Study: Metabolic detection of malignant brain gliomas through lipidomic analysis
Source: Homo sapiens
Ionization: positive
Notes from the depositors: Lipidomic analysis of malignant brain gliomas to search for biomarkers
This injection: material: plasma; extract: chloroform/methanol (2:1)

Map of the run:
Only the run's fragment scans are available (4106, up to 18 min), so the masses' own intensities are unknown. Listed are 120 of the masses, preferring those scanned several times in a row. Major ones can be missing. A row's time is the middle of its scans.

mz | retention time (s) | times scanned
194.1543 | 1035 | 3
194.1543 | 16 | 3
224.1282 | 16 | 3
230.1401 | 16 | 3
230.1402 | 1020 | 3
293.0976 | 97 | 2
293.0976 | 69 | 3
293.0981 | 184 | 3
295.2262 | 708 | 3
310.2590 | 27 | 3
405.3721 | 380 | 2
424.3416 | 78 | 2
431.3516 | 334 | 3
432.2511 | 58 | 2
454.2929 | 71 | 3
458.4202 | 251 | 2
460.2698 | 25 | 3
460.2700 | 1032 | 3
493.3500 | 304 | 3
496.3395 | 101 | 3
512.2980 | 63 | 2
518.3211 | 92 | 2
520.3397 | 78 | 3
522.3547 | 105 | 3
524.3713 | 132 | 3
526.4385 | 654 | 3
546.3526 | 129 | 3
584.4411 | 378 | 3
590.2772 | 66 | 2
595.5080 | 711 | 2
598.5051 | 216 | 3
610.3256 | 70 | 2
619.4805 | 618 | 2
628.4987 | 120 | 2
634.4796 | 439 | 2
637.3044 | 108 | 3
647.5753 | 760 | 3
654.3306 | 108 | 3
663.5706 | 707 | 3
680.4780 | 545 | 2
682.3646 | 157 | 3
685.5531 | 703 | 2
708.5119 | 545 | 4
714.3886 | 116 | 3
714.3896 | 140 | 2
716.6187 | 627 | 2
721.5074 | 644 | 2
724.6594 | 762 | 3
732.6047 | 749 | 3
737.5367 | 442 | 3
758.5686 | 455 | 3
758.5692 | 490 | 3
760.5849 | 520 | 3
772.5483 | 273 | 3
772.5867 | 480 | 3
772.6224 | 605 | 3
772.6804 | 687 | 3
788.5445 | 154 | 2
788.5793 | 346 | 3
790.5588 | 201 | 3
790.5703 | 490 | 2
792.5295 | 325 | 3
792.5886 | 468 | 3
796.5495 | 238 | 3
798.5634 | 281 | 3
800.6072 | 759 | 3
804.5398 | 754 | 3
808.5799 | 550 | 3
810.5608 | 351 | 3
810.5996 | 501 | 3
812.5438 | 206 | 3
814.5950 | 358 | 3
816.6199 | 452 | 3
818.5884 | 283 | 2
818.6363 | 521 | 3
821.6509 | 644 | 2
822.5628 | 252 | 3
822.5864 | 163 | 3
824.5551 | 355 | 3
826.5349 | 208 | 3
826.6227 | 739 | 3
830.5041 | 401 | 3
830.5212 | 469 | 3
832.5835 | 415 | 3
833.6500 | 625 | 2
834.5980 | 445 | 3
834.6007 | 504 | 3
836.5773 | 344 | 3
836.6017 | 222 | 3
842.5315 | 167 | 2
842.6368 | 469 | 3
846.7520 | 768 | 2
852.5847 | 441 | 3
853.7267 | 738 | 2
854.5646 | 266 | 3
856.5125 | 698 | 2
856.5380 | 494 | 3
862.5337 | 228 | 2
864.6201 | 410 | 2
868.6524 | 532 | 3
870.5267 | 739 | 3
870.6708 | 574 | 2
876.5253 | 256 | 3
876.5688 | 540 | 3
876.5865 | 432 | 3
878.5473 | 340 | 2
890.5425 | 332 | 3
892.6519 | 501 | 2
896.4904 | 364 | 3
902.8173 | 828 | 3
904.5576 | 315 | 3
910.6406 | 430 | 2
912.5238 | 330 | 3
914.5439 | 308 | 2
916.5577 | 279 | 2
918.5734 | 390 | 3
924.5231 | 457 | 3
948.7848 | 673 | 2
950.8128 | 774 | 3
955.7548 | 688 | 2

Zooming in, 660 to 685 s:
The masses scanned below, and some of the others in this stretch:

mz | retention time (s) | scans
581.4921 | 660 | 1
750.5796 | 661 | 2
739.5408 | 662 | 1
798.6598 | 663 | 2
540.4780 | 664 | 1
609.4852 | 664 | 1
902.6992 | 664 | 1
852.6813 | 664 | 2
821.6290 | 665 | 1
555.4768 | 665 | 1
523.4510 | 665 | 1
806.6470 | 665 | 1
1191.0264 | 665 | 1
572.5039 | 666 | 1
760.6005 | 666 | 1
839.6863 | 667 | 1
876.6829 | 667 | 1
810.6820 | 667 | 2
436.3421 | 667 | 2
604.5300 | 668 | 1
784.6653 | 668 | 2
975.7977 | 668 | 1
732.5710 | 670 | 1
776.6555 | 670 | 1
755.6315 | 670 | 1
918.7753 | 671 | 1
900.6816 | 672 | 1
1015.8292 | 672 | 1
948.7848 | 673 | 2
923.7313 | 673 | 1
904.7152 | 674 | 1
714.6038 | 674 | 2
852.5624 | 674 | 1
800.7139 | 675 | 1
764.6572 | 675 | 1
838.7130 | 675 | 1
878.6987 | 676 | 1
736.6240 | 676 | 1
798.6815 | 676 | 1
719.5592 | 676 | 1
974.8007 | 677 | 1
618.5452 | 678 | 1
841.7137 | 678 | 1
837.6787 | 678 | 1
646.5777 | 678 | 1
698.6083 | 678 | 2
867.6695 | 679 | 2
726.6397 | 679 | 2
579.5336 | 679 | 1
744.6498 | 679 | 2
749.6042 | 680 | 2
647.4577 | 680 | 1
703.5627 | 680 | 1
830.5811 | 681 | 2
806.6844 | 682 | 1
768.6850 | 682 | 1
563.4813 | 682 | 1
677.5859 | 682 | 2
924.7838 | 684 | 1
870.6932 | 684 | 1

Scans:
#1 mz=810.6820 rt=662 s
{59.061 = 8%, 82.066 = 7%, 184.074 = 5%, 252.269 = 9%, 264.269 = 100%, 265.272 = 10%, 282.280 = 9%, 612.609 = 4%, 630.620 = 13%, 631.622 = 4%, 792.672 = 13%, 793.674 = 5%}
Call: hexosylceramide; HexCer 18:1;O2/24:1; C48H91NO8; [M+H]+.
Assigned peaks:
792.672 C48H90NO7+
630.620 C42H80NO2+
612.609 C42H78NO+
282.280 C18H36NO+
264.269 C18H34N+
252.269 C17H34N+
82.066 C5H8N+

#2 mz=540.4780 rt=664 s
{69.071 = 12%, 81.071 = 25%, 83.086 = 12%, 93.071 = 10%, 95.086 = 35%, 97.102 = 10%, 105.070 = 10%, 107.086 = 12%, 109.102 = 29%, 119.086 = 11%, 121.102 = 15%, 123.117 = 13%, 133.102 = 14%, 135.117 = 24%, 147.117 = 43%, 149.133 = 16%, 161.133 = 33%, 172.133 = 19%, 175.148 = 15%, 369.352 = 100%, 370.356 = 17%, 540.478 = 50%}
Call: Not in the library, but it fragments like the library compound (CC(C)CCCC(C)C1CCC2C3CC=C4CC(NC5(C(=O)O)CCCC5)CCC4(C)C3CCC12C) offset by +42.0470 = +C3H6. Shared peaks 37, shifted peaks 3. Formula C36H61NO2, [M+H]+.
Assigned peaks:
540.478 C36H62NO2+ precursor
369.352 C27H45+
175.148 C13H19+
172.133 C9H18NO2+
161.133 C12H17+
149.133 C11H17+
147.117 C11H15+
135.117 C10H15+
133.102 C10H13+
123.117 C9H15+
121.102 C9H13+
119.086 C9H11+
109.102 C8H13+
107.086 C8H11+
105.070 C8H9+
97.102 C7H13+
95.086 C7H11+
93.071 C7H9+
83.086 C6H11+
81.071 C6H9+
69.071 C5H9+

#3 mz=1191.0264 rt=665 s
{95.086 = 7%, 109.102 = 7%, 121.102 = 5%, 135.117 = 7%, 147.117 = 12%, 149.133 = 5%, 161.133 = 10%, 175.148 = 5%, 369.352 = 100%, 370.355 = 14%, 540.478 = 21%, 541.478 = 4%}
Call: Ion C76H136NO8+, likely [2M+NH4]+ of C38H66O4; structure open. Likely class: Steroids and steroid derivatives. This ion alone may not settle the call.
Assigned peaks:
369.352 C27H45+
175.148 C13H19+
161.133 C12H17+
149.133 C11H17+
147.117 C11H15+
135.117 C10H15+
121.102 C9H13+
109.102 C8H13+
95.086 C7H11+

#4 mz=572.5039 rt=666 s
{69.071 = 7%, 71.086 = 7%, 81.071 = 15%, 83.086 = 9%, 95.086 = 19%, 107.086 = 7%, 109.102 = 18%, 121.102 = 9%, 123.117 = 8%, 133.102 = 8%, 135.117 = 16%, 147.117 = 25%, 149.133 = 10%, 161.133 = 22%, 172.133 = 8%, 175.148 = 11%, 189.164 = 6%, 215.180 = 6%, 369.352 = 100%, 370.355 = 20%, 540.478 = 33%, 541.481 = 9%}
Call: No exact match. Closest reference: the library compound, CC(C)CCCC(C)C1CCC2C3CC=C4CC(NC(C(=O)O)C(C)O)CCC4(C)C3CCC12C ([M+H]+ 488.4098), shifted by +84.0939 (+C6H12). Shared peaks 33, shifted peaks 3. Likely C37H65NO3, observed as [M+H]+. Treat the relationship as a lead only.
Assigned peaks:
369.352 C27H45+
215.180 C16H23+
189.164 C14H21+
175.148 C13H19+
161.133 C12H17+
149.133 C11H17+
147.117 C11H15+
135.117 C10H15+
133.102 C10H13+
123.117 C9H15+
121.102 C9H13+
109.102 C8H13+
107.086 C8H11+
95.086 C7H11+
83.086 C6H11+
81.071 C6H9+
69.071 C5H9+

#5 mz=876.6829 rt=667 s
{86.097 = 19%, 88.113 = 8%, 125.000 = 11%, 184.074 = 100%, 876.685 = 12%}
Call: Level 3: PC O-44:6 | C52H94NO7P | [M+H]+.
Assigned peaks:
876.685 C52H95NO7P+ precursor
125.000 C2H6O4P+
88.113 C5H14N+
86.097 C5H12N+

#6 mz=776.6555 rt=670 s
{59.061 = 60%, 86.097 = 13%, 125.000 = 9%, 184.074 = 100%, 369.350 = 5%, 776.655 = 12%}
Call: ether phosphatidylcholine; PC O-36:0; C44H90NO7P; [M+H]+.
Assigned peaks:
776.655 C44H91NO7P+ precursor
125.000 C2H6O4P+
86.097 C5H12N+

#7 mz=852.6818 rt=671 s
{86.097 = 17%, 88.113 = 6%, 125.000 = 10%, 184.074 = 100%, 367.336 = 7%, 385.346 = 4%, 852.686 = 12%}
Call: [M+H]+ of PC O-42:4, C50H94NO7P (rule-based lipid annotation). Only the total of carbons and double bonds is known.
Assigned peaks:
852.686 C50H95NO7P+ precursor
385.346 C27H45O+
367.336 C27H43+
125.000 C2H6O4P+
88.113 C5H14N+
86.097 C5H12N+

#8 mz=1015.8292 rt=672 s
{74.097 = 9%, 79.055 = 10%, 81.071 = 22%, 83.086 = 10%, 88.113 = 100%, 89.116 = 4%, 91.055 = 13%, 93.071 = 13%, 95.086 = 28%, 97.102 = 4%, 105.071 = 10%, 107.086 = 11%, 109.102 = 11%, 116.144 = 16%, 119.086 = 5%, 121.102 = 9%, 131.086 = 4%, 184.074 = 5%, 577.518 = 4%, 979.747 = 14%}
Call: Small ions: 121.102 C9H13+, 119.086 C9H11+, 116.144 C7H18N+, 109.102 C8H13+, 107.086 C8H11+, 105.071 C8H9+, 95.086 C7H11+, 93.071 C7H9+, 91.055 C7H7+, 88.113 C5H14N+, 83.086 C6H11+, 81.071 C6H9+, 79.055 C6H7+, 74.097 C4H12N+.

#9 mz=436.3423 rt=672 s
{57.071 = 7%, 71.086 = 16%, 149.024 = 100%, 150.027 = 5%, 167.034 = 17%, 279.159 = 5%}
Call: Ion C26H46NO4+, likely [M+NH4]+ of C26H42O4; structure open. Likely class: Benzene and substituted derivatives.
Chance of each structure for C26H42O4 [M+NH4]+:
Dinonyl phthalate, CCCCCCCCCOC(=O)c1ccccc1C(=O)OCCCCCCCCC (0.11)
Octyl decyl phthalate, CCCCCCCCCCOC(=O)c1ccccc1C(=O)OCCCCCCCC (0.05)
1-O-heptyl 2-O-undecyl benzene-1,2-dicarboxylate, CCCCCCCCCCCOC(=O)c1ccccc1C(=O)OCCCCCCC (0.04)
bis(2-ethylheptyl) benzene-1,2-dicarboxylate, CCCCCC(CC)COC(=O)c1ccccc1C(=O)OCC(CC)CCCCC (0.03)
other (0.77)
Assigned peaks:
279.159 C16H23O4+
167.034 C8H7O4+
149.024 C8H5O3+
71.086 C5H11+
57.071 C4H9+

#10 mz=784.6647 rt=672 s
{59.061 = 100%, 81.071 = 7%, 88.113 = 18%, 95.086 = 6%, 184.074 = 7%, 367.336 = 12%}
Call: Composition C46H90NO8+; not identified further. This scan alone may not settle the call. Much of the strong signal is not assigned to this ion.

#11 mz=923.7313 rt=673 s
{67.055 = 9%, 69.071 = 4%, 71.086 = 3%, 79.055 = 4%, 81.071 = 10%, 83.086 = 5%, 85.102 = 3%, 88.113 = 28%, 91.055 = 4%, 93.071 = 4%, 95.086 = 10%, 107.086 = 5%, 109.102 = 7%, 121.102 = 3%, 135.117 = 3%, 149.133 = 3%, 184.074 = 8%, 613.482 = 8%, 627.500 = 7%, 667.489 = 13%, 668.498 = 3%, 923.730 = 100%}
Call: Small ions: 149.133 C11H17+, 135.117 C10H15+, 121.102 C9H13+, 109.102 C8H13+, 107.086 C8H11+, 95.086 C7H11+, 93.071 C7H9+, 91.055 C7H7+, 88.113 C5H14N+, 85.102 C6H13+, 83.086 C6H11+, 81.071 C6H9+, 79.055 C6H7+, 71.086 C5H11+, 69.071 C5H9+, 67.055 C5H7+.

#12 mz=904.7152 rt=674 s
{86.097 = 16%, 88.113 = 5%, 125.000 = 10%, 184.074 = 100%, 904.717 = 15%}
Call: Ion C54H99NO7P+, likely [M+H]+ of C54H98NO7P; structure open.
Assigned peaks:
904.717 C54H99NO7P+ precursor
125.000 C2H6O4P+
88.113 C5H14N+
86.097 C5H12N+

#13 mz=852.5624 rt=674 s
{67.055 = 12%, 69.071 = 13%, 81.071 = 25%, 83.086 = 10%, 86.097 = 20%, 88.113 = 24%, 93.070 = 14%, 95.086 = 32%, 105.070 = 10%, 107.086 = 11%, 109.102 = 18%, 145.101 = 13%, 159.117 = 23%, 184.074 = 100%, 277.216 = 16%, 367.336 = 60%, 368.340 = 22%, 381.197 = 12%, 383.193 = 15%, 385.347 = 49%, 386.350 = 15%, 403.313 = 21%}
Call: Small ions: 159.117 C12H15+, 145.101 C11H13+, 109.102 C8H13+, 107.086 C8H11+, 105.070 C8H9+, 95.086 C7H11+, 93.070 C7H9+, 88.113 C5H14N+, 86.097 C5H12N+, 83.086 C6H11+, 81.071 C6H9+, 69.071 C5H9+, 67.055 C5H7+.

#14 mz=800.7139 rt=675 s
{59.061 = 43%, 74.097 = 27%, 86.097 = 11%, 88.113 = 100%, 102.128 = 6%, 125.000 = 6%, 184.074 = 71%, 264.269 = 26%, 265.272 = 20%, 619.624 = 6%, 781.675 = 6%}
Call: Small ions: 102.128 C6H16N+, 88.113 C5H14N+, 86.097 C5H12N+, 74.097 C4H12N+, 59.061 C2H7N2+.

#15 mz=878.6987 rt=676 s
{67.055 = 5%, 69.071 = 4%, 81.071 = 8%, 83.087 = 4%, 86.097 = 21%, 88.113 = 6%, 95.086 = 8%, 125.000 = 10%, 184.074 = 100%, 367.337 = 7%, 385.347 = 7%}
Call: ether phosphatidylcholine; PC O-44:5; C52H96NO7P; [M+H]+. Sum composition; the individual chains are not resolved.
Assigned peaks:
385.347 C27H45O+
367.337 C27H43+
125.000 C2H6O4P+
95.086 C7H11+
88.113 C5H14N+
86.097 C5H12N+
83.087 C6H11+
81.071 C6H9+
69.071 C5H9+
67.055 C5H7+

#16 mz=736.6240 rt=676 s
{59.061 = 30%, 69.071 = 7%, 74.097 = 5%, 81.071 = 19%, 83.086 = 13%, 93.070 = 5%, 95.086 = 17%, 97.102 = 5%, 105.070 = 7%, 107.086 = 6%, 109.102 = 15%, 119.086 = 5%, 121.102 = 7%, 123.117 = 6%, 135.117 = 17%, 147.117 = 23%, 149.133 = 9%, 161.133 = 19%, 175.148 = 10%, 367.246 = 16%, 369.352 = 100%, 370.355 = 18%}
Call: Ion C48H82NO4+, likely [M+NH4]+ of C48H78O4; structure open.
Assigned peaks:
369.352 C27H45+
175.148 C13H19+
161.133 C12H17+
149.133 C11H17+
147.117 C11H15+
135.117 C10H15+
123.117 C9H15+
121.102 C9H13+
119.086 C9H11+
109.102 C8H13+
107.086 C8H11+
105.070 C8H9+
97.102 C7H13+
95.086 C7H11+
93.070 C7H9+
83.086 C6H11+
81.071 C6H9+
69.071 C5H9+

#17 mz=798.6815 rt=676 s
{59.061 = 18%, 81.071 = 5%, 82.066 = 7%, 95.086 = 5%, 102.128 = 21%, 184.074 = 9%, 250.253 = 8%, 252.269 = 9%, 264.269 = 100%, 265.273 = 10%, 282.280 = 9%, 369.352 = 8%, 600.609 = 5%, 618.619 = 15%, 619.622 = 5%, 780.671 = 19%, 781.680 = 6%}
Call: The fragments point to hexosylceramide: HexCer 18:1;O2/23:0, C47H91NO8, [M+H]+.
Assigned peaks:
780.671 C47H90NO7+
618.619 C41H80NO2+
600.609 C41H78NO+
369.352 C27H45+
282.280 C18H36NO+
264.269 C18H34N+
252.269 C17H34N+
250.253 C17H32N+
102.128 C6H16N+
95.086 C7H11+
82.066 C5H8N+
81.071 C6H9+

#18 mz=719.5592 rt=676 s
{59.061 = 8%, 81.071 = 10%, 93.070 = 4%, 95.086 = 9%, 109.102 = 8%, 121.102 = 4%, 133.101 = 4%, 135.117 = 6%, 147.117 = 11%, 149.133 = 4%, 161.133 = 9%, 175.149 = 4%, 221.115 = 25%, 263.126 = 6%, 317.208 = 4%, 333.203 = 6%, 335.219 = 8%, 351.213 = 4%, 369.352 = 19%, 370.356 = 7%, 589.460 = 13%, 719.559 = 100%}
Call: Best ion formula, uncertain: C45H76NaO5+. This ion alone may not settle the call.
Assigned peaks:
719.559 C45H76NaO5+ precursor
589.460 C38H62NaO3+
335.219 C18H32NaO4+
333.203 C18H30NaO4+
317.208 C18H30NaO3+
263.126 C13H20NaO4+
221.115 C11H18NaO3+
175.149 C13H19+
161.133 C12H17+
149.133 C11H17+
147.117 C11H15+
135.117 C10H15+
133.101 C10H13+
121.102 C9H13+
109.102 C8H13+
95.086 C7H11+
93.070 C7H9+
81.071 C6H9+

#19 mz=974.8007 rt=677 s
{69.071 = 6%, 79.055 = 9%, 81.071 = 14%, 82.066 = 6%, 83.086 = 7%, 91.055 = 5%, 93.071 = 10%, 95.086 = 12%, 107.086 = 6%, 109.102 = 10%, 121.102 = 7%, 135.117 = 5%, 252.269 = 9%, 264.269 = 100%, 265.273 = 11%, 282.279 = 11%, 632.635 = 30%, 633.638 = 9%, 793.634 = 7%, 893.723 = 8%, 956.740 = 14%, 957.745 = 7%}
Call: Small ions: 135.117 C10H15+, 121.102 C9H13+, 109.102 C8H13+, 107.086 C8H11+, 95.086 C7H11+, 93.071 C7H9+, 91.055 C7H7+, 83.086 C6H11+, 82.066 C5H8N+, 81.071 C6H9+, 79.055 C6H7+, 69.071 C5H9+.

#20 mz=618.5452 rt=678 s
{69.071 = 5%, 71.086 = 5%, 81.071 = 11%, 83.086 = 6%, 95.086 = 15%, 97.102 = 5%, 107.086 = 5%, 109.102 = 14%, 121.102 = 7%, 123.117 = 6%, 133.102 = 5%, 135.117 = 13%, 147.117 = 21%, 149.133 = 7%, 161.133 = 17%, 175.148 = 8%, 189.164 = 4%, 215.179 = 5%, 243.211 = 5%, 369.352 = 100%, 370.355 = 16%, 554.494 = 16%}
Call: Best ion formula, uncertain: C39H72NO4+.
Assigned peaks:
554.494 C37H64NO2+
369.352 C27H45+
243.211 C18H27+
215.179 C16H23+
189.164 C14H21+
175.148 C13H19+
161.133 C12H17+
149.133 C11H17+
147.117 C11H15+
135.117 C10H15+
133.102 C10H13+
123.117 C9H15+
121.102 C9H13+
109.102 C8H13+
107.086 C8H11+
97.102 C7H13+
95.086 C7H11+
83.086 C6H11+
81.071 C6H9+
71.086 C5H11+
69.071 C5H9+

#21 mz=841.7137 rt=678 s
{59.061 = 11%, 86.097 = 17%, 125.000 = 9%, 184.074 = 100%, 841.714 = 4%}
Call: SM 44:2;O2, C49H97N2O6P, [M+H]+; sphingomyelin by its class-specific fragments.
Assigned peaks:
841.714 C49H98N2O6P+ precursor
125.000 C2H6O4P+
86.097 C5H12N+
59.061 C2H7N2+

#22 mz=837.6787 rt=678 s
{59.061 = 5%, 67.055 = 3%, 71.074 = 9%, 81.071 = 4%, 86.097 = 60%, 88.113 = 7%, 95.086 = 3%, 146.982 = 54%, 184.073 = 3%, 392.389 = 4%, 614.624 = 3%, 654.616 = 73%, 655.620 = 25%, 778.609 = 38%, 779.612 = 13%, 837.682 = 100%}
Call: Ion C47H95N2NaO6P+, likely [M+Na]+ of C47H95N2O6P; structure open. This scan alone may not settle the call.
Assigned peaks:
837.682 C47H95N2NaO6P+ precursor
778.609 C44H86NNaO6P+
146.982 C2H5NaO4P+
95.086 C7H11+
88.113 C5H14N+
86.097 C5H12N+
81.071 C6H9+
67.055 C5H7+
59.061 C2H7N2+

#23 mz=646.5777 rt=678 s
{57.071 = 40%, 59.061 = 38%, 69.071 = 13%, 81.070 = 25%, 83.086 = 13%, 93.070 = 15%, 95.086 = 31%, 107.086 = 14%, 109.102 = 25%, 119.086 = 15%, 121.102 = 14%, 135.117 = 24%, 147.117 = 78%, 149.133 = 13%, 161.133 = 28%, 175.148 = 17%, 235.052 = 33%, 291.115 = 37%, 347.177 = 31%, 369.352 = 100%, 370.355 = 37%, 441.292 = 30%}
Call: Ion C41H76NO4+, likely [M+NH4]+ of C41H72O4; structure open.
Assigned peaks:
369.352 C27H45+
175.148 C13H19+
161.133 C12H17+
149.133 C11H17+
147.117 C11H15+
135.117 C10H15+
121.102 C9H13+
119.086 C9H11+
109.102 C8H13+
107.086 C8H11+
95.086 C7H11+
93.070 C7H9+
83.086 C6H11+
81.070 C6H9+
69.071 C5H9+
57.071 C4H9+

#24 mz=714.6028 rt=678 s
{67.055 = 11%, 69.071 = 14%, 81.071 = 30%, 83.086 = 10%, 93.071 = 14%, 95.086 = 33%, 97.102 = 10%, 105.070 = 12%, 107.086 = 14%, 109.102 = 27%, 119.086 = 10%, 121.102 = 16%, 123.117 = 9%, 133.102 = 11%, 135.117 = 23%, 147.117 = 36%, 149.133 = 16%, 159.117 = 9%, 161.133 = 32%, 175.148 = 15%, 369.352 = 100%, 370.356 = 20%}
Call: Best ion formula, uncertain: C45H80NO5+. This scan alone may not settle the call.
Assigned peaks:
369.352 C27H45+
175.148 C13H19+
161.133 C12H17+
159.117 C12H15+
149.133 C11H17+
147.117 C11H15+
135.117 C10H15+
133.102 C10H13+
123.117 C9H15+
121.102 C9H13+
119.086 C9H11+
109.102 C8H13+
107.086 C8H11+
105.070 C8H9+
97.102 C7H13+
95.086 C7H11+
93.071 C7H9+
83.086 C6H11+
81.071 C6H9+
69.071 C5H9+
67.055 C5H7+

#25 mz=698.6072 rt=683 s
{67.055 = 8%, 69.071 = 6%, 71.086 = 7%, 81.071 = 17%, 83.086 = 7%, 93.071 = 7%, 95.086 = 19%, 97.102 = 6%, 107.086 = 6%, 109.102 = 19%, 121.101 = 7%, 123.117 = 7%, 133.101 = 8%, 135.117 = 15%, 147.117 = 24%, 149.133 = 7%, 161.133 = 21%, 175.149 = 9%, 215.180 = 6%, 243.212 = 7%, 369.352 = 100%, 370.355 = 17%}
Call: Ion C45H80NO4+, likely [M+NH4]+ of C45H76O4; structure open.
Assigned peaks:
369.352 C27H45+
243.212 C18H27+
215.180 C16H23+
175.149 C13H19+
161.133 C12H17+
149.133 C11H17+
147.117 C11H15+
135.117 C10H15+
133.101 C10H13+
123.117 C9H15+
121.101 C9H13+
109.102 C8H13+
107.086 C8H11+
97.102 C7H13+
95.086 C7H11+
93.071 C7H9+
83.086 C6H11+
81.071 C6H9+
71.086 C5H11+
69.071 C5H9+
67.055 C5H7+

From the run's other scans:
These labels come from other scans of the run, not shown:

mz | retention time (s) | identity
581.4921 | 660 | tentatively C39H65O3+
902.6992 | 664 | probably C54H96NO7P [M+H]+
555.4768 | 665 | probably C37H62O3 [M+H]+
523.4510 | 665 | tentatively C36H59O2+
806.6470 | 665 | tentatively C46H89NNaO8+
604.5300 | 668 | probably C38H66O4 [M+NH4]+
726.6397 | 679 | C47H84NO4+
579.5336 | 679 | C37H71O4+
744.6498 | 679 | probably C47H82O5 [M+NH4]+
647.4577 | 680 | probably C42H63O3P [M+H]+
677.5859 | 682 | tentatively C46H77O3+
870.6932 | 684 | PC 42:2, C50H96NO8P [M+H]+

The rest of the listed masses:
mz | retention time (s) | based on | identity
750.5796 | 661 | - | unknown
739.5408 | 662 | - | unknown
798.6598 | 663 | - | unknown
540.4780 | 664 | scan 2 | probably C36H61NO2 [M+H]+
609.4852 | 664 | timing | probably [M+Na]+ of the molecule that gives 604.5300 (C38H66O4)
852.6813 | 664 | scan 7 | PC O-42:4, C50H94NO7P [M+H]+
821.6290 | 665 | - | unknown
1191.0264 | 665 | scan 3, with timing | probably [2M+NH4]+ of the molecule that gives 604.5300 (C38H66O4)
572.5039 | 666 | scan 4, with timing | probably [M+NH4]+ of the molecule that gives 555.4768 (C37H62O3)
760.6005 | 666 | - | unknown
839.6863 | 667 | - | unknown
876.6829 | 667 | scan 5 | PC O-44:6, C52H94NO7P [M+H]+
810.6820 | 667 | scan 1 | HexCer 18:1;O2/24:1, C48H91NO8 [M+H]+
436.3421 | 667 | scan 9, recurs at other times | probably C26H42O4 [M+NH4]+ (perhaps background, or a peak's tail)
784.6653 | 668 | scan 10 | probably C46H90NO8+ (the spectrum may be mixed)
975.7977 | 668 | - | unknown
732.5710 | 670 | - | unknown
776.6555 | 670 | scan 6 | PC O-36:0, C44H90NO7P [M+H]+
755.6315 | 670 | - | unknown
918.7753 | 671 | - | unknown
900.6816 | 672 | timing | probably [M+Na]+ of the molecule that gives 878.6987 (PC O-44:5)
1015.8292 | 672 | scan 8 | unknown
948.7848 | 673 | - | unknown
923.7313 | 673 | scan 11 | unknown
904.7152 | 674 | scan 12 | probably C54H98NO7P [M+H]+
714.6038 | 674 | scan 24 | tentatively C45H80NO5+
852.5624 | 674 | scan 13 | unknown
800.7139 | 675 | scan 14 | unknown
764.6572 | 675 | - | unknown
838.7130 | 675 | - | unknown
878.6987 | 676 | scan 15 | PC O-44:5, C52H96NO7P [M+H]+
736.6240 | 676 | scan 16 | probably C48H78O4 [M+NH4]+
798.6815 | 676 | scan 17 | HexCer 18:1;O2/23:0, C47H91NO8 [M+H]+
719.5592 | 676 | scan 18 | tentatively C45H76NaO5+
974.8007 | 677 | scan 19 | unknown
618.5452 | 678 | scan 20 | tentatively C39H72NO4+
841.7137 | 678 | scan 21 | SM 44:2;O2, C49H97N2O6P [M+H]+
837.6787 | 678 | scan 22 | probably C47H95N2O6P [M+Na]+
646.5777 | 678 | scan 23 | probably C41H72O4 [M+NH4]+
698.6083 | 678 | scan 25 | probably C45H76O4 [M+NH4]+
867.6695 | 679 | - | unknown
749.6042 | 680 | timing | probably [M+Na]+ of the molecule that gives 744.6498 (C47H82O5)
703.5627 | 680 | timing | probably [M+Na]+ of the molecule that gives 698.6083 (C45H76O4)
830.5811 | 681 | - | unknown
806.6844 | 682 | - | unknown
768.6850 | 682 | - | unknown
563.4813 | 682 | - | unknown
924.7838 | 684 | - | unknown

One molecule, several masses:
- At 665 s, 2 masses probably come from one molecule, C37H62O3: 555.4768 [M+H]+ and 572.5039 [M+NH4]+.
- At 668 s, 3 masses probably come from one molecule, C38H66O4: 604.5300 [M+NH4]+, 609.4852 [M+Na]+ and 1191.0264 [2M+NH4]+.
- At 676 s, 2 masses probably come from one molecule, PC O-44:5 (C52H96NO7P): 878.6987 [M+H]+ and 900.6816 [M+Na]+.
- At 678 s, 2 masses probably come from one molecule, C45H76O4: 698.6083 [M+NH4]+ and 703.5627 [M+Na]+.
- At 679 s, 2 masses probably come from one molecule, C47H82O5: 744.6498 [M+NH4]+ and 749.6042 [M+Na]+.